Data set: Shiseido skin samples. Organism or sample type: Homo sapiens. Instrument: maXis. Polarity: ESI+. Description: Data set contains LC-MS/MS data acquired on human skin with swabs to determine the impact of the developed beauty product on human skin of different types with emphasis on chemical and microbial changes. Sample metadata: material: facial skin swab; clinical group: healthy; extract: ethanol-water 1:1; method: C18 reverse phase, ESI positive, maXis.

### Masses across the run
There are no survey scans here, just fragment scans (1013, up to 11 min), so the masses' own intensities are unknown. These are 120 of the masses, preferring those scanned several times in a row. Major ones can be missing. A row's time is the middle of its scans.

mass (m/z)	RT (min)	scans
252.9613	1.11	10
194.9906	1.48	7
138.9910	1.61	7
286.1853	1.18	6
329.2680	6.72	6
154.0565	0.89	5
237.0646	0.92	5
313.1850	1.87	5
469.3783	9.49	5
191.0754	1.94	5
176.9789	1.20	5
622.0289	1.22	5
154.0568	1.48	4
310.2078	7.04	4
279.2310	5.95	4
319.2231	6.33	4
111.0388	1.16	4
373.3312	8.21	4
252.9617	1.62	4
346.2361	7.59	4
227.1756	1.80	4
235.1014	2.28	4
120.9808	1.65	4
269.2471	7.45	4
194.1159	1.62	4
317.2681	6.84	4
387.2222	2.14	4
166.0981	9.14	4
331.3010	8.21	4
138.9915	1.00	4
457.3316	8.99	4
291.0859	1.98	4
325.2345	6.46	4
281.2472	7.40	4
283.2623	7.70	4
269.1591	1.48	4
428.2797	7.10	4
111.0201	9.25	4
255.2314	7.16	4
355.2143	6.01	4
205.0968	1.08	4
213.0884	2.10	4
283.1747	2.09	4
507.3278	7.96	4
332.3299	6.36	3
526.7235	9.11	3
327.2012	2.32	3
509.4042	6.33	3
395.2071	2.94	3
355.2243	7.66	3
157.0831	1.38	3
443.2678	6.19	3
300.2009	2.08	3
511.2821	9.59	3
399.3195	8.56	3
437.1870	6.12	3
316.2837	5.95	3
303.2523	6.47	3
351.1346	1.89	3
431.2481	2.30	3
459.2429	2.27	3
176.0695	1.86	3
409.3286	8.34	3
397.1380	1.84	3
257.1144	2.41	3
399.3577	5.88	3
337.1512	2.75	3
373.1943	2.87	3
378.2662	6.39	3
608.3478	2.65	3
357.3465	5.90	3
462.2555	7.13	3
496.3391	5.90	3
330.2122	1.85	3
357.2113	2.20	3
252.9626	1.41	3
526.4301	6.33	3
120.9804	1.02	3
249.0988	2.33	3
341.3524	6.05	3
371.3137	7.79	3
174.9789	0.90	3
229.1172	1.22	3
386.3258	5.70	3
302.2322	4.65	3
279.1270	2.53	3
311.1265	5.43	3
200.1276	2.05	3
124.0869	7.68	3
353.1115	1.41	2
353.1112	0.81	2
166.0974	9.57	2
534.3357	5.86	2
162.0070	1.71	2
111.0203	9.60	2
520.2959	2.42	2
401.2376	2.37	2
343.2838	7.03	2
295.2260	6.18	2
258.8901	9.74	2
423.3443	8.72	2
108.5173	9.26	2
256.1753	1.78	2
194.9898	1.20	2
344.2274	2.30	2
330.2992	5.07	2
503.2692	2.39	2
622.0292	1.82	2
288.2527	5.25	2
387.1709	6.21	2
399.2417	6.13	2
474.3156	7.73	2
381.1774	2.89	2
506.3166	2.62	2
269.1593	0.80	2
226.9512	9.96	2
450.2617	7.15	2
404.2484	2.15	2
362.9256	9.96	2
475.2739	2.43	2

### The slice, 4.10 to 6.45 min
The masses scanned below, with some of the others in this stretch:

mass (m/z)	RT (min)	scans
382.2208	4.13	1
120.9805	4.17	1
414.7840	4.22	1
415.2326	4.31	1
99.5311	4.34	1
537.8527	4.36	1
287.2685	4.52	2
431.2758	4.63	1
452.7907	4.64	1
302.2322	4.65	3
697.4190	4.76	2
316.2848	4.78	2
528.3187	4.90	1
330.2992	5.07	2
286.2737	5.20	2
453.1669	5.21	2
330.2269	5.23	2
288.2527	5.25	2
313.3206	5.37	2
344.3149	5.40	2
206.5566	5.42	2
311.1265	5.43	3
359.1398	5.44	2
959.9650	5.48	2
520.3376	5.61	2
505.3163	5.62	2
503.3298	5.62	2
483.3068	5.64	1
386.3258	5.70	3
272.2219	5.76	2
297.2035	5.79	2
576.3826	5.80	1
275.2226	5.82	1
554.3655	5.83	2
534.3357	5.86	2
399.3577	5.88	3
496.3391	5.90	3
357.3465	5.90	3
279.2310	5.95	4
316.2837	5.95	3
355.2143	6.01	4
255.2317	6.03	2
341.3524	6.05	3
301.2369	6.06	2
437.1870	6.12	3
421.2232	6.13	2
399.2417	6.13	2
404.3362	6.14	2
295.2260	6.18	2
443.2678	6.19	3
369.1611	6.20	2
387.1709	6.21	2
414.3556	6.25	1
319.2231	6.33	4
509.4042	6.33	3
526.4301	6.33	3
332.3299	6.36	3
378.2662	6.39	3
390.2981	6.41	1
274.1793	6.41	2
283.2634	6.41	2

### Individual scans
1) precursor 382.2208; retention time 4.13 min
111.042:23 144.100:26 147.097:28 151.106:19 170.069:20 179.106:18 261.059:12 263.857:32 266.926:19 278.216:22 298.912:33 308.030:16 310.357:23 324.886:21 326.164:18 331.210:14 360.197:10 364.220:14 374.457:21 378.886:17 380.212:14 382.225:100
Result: Ion formula probably C20H32NO6+. A better scan would help confirm this. Much of the strong signal is not assigned to this ion.

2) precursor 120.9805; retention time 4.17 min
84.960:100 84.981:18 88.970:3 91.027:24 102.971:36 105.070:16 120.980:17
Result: Probably not a sample metabolite as such: calcium adduct ion, CaCH5O4+. A better scan would help confirm this. (p = 0.78)

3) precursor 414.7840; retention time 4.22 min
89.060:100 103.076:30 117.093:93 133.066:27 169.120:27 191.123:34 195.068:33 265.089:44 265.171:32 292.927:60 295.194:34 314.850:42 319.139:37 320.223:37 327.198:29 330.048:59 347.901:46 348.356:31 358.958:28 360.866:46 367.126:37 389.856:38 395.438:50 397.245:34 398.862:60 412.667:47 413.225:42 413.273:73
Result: Low-mass fragments fit 117.093 C6H13O2+, 89.060 C4H9O2+. Possible markers: 89.060 (polyethylene glycol unit).

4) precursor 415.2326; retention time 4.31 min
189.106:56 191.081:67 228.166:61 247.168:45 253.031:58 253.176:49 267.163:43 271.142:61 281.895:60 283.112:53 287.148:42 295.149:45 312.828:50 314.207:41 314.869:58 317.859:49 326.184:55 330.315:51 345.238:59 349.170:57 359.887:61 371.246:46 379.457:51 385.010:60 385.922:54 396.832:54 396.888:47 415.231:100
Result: Precursor loses CO2 to 371.246, C6H10O5 to 253.176.

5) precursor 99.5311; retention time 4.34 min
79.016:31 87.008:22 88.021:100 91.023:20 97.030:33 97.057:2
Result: Unassigned.

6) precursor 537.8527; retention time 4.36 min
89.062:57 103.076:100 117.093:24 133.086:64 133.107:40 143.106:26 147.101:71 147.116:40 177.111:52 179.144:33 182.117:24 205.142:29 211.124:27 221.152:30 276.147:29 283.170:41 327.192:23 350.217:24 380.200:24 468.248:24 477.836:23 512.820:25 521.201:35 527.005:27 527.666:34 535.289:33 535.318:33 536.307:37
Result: Precursor loses C2H4O2 to 477.836. Low-mass fragments fit 117.093 C6H13O2+, 89.062 C4H9O2+. Possible markers: 89.062 (polyethylene glycol unit).

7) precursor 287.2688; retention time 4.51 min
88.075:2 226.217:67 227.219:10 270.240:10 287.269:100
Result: Likely formula C16H34N2O2 ([M+H]+, ion C16H35N2O2+). (p = 0.99).
Peaks: 287.269 C16H35N2O2+ (precursor); 270.240 C16H32NO2+; 226.217 C14H28NO+
Possible structures for C16H34N2O2 [M+H]+ (probability): 47% N-[2-(2-hydroxyethylamino)ethyl]dodecanamide, CCCCCCCCCCCC(=O)NCCNCCO; 5% N-(2-aminoethyl)-N-(2-hydroxyethyl)dodecanamide, CCCCCCCCCCCC(=O)N(CCN)CCO; 48% none of these

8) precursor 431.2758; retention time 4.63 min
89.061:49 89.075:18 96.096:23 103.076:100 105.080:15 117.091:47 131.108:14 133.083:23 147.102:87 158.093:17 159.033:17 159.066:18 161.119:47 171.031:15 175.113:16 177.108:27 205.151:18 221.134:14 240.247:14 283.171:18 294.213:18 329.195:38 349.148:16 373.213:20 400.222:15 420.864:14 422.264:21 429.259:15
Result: Low-mass fragments fit 89.061 C4H9O2+. Possible markers: 89.061 (polyethylene glycol unit).

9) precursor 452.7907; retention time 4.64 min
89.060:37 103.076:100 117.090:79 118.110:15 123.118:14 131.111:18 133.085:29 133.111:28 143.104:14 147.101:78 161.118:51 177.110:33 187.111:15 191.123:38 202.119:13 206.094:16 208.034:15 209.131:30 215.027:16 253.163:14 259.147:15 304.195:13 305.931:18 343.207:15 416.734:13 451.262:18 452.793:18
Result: Low-mass fragments fit 123.118 C9H15+, 89.060 C4H9O2+. Possible markers: 89.060 (polyethylene glycol unit).

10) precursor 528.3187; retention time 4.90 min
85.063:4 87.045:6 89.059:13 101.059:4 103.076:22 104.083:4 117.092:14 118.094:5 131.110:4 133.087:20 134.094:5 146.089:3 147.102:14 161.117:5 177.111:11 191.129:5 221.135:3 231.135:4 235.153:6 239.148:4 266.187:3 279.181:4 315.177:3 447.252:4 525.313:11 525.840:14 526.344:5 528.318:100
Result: Low-mass fragments fit 104.083 C3H10N3O+, 89.059 C4H9O2+, 87.045 C4H7O2+. Possible markers: 89.059 (polyethylene glycol unit). Candidate ion formulas, none certain: C27H46NO9+ 0.23.

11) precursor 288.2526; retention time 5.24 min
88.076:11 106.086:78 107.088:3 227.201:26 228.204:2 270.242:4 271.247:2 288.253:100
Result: Ion formula C16H34NO3+; adduct and structure open. (p = 1.00). Likely class: Fatty Acyls.
Peaks: 288.253 C16H34NO3+ (precursor); 270.242 C16H32NO2+; 227.201 C14H27O2+; 106.086 C4H12NO2+; 88.076 C4H10NO+

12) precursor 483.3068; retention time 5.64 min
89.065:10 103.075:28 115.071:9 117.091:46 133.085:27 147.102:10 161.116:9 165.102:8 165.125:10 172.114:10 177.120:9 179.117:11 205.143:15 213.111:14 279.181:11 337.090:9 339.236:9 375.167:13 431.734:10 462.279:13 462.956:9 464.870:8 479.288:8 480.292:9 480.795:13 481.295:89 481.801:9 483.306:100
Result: Candidate ion formulas, none certain: C25H43N2O7+ 0.24.

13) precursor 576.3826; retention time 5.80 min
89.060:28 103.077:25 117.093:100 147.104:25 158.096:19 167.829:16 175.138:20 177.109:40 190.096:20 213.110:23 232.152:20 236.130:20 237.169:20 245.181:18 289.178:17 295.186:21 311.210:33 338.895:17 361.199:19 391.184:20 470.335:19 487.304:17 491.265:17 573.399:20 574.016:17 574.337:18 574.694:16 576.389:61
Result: Low-mass fragments fit 89.060 C4H9O2+. Possible markers: 89.060 (polyethylene glycol unit).

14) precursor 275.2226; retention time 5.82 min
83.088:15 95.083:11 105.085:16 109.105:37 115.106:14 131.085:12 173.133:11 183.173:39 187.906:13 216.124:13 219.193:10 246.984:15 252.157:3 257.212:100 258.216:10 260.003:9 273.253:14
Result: Likely the lipid MG 12:0 (C15H30O4, [M+H]+).

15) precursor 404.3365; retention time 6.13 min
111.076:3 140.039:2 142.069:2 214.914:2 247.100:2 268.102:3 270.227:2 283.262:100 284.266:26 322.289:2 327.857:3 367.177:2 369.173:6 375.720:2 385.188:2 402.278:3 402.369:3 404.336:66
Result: Likely formula C22H42O5 ([M+NH4]+, ion C22H46NO5+). A better scan would help confirm this. (p = 0.76).
Peaks: 404.336 C22H46NO5+ (precursor); 283.262 C18H35O2+
Possible structures for C22H42O5 [M+NH4]+ (probability): 36% 2-(2-acetyloxyethoxy)ethyl hexadecanoate, CCCCCCCCCCCCCCCC(=O)OCCOCCOC(C)=O; 5% 2-(3-methoxy-3-oxopropoxy)ethyl hexadecanoate, CCCCCCCCCCCCCCCC(=O)OCCOCCC(=O)OC; 59% none of these

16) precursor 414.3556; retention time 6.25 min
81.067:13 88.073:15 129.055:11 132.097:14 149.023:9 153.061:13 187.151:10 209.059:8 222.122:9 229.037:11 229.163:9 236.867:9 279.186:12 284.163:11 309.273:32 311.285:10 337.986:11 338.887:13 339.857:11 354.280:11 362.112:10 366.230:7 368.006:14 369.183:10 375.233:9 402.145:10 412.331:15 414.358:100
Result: Ion formula probably C24H48NO4+. A better scan would help confirm this.

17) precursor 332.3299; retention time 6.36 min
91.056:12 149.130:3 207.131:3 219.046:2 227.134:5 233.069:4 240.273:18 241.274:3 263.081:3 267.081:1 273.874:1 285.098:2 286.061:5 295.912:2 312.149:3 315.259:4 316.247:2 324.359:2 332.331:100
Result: Ion formula probably C23H42N+.

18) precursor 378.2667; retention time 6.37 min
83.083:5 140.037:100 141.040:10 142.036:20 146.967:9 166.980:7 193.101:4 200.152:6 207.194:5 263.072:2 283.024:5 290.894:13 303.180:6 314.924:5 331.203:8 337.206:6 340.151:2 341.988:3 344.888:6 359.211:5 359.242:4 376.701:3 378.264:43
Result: Likely formula C19H39NO4S ([M+H]+, ion C19H40NO4S+). (p = 0.75).
Peaks: 378.264 C19H40NO4S+ (precursor); 140.037 C3H10NO3S+
Possible structures for C19H39NO4S [M+H]+ (probability): 25% 3-(hexadecanoylamino)propane-1-sulfonic acid, CCCCCCCCCCCCCCCC(=O)NCCCS(=O)(=O)O; 20% 2-[hexadecanoyl(methyl)amino]ethanesulfonic acid, CCCCCCCCCCCCCCCC(=O)N(C)CCS(=O)(=O)O; 3% 1-(hexadecanoylamino)propane-2-sulfonic acid, CCCCCCCCCCCCCCCC(=O)NCC(C)S(=O)(=O)O; 52% none of these

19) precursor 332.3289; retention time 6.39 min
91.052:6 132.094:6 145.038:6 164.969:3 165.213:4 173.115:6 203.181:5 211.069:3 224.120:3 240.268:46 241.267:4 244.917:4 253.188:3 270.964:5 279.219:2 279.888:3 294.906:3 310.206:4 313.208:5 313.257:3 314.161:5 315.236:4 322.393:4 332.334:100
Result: [M]+ of C23H42N; probably Benzyl-dimethyl-tetradecylammonium, CCCCCCCCCCCCCC[N+](C)(C)Cc1ccccc1 or a near isomer. (p = 0.75).
Peaks: 332.334 C23H42N+ (precursor); 240.268 C16H34N+; 203.181 C15H23+
Possible structures (probability): 42% Benzyl-dimethyl-tetradecylammonium, CCCCCCCCCCCCCC[N+](C)(C)Cc1ccccc1 as [M]+; 3% Piptamine(antibiotic), CCCCCCCCCCCCCCCN(C)Cc1ccccc1 as [M+H]+; 3% N-benzylhexadecan-1-amine, CCCCCCCCCCCCCCCCNCc1ccccc1 as [M+H]+; 52% none of these

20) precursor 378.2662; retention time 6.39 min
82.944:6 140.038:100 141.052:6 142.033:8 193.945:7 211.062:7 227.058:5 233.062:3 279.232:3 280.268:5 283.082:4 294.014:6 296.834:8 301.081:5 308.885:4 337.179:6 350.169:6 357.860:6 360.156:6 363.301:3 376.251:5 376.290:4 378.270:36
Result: Ion formula probably C19H40NO4S+. A better scan would help confirm this. (p = 0.73).
Peaks: 378.270 C19H40NO4S+ (precursor); 142.033 C6H8NOS+; 140.038 C3H10NO3S+
Possible structures for C19H39NO4S [M+H]+ (probability): 15% 3-(hexadecanoylamino)propane-1-sulfonic acid, CCCCCCCCCCCCCCCC(=O)NCCCS(=O)(=O)O; 13% 2-[hexadecanoyl(methyl)amino]ethanesulfonic acid, CCCCCCCCCCCCCCCC(=O)N(C)CCS(=O)(=O)O; 72% none of these

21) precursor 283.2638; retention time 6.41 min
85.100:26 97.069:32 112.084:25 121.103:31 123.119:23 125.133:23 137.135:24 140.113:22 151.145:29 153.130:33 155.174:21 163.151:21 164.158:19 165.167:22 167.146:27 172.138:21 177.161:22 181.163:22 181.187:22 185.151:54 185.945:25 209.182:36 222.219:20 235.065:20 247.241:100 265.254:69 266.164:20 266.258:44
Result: Ion formula C18H35O2+; adduct and structure open. Much of the strong signal is not assigned to this ion.

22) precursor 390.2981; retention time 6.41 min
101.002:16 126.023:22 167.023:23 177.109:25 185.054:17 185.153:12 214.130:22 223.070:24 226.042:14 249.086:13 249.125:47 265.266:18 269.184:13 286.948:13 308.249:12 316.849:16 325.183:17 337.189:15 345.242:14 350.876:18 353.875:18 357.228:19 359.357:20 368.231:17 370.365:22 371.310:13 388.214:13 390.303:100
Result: Ion formula probably C22H41NNaO3+. Another ion of the same compound would help confirm this. Much of the strong signal is not assigned to this ion.

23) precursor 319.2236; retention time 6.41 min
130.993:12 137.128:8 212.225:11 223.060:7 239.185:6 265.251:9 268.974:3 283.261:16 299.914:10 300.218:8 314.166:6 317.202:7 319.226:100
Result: Ion formula probably C18H32NaO3+. Another ion of the same compound would help confirm this.

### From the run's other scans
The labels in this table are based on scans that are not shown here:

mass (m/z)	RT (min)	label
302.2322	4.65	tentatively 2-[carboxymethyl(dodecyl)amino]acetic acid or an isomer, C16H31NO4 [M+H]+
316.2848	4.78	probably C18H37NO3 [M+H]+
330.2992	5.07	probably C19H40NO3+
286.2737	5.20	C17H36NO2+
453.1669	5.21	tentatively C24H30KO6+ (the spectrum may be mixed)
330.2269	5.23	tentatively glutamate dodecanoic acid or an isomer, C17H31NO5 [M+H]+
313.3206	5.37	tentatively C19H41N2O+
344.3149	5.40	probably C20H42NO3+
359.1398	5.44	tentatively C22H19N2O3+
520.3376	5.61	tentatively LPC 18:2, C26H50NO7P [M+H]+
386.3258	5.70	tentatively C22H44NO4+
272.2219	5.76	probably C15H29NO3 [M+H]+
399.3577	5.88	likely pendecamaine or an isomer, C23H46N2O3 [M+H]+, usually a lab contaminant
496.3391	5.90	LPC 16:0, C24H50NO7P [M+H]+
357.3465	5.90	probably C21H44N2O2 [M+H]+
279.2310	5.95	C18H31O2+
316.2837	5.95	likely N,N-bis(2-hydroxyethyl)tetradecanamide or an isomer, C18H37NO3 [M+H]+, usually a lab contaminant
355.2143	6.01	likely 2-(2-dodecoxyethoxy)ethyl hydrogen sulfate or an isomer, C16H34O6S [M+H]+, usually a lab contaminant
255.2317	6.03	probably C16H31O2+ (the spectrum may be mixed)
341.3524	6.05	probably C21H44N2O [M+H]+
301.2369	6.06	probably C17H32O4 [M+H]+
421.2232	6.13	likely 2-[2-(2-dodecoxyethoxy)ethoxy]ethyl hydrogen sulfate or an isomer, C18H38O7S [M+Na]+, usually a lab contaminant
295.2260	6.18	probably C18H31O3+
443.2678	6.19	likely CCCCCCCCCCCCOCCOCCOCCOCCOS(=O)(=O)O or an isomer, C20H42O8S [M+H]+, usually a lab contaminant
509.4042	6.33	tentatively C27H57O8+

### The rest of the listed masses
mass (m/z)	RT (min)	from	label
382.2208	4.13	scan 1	tentatively C20H32NO6+ (the spectrum may be mixed)
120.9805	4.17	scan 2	probably a calcium adduct ion
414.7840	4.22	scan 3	unknown
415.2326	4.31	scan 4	unknown
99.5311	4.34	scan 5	unknown
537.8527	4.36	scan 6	unknown
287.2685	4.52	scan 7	probably C16H34N2O2 [M+H]+
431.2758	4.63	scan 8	unknown
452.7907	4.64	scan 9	unknown
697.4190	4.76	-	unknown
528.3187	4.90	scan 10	unknown
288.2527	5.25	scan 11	C16H34NO3+
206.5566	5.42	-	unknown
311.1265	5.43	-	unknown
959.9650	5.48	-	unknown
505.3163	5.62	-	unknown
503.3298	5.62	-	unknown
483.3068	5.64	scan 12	unknown
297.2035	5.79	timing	probably [M+Na]+ of the molecule that gives 275.2226 (likely MG 12:0)
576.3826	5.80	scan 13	unknown
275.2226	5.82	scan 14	likely MG 12:0, C15H30O4 [M+H]+
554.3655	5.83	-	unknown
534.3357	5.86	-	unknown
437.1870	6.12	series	probably an ethoxylated polymer, one of a series 44.026 Da apart in neutral mass
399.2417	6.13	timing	probably [M+H]+ of the molecule that gives 421.2232 (C18H38O7S), usually a lab contaminant
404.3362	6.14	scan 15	probably C22H42O5 [M+NH4]+
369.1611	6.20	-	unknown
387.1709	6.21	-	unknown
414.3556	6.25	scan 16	tentatively C24H48NO4+
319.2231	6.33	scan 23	tentatively C18H32NaO3+
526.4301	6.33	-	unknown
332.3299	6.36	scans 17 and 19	likely Benzyl-dimethyl-tetradecylammonium or an isomer, C23H42N [M]+, usually a lab contaminant
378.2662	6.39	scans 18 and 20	probably C19H39NO4S [M+H]+
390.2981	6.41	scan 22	tentatively C22H41NNaO3+ (the spectrum may be mixed)
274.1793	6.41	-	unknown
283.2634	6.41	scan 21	probably C18H35O2+ (the spectrum may be mixed)

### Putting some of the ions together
- At 5.82 min, 2 masses probably come from one molecule, likely MG 12:0 (C15H30O4): 275.2226 [M+H]+ and 297.2035 [M+Na]+.
- At 6.13 min, 2 masses probably come from one molecule, likely 2-[2-(2-dodecoxyethoxy)ethoxy]ethyl hydrogen sulfate or an isomer (C18H38O7S), usually a lab contaminant: 421.2232 [M+Na]+ and 399.2417 [M+H]+.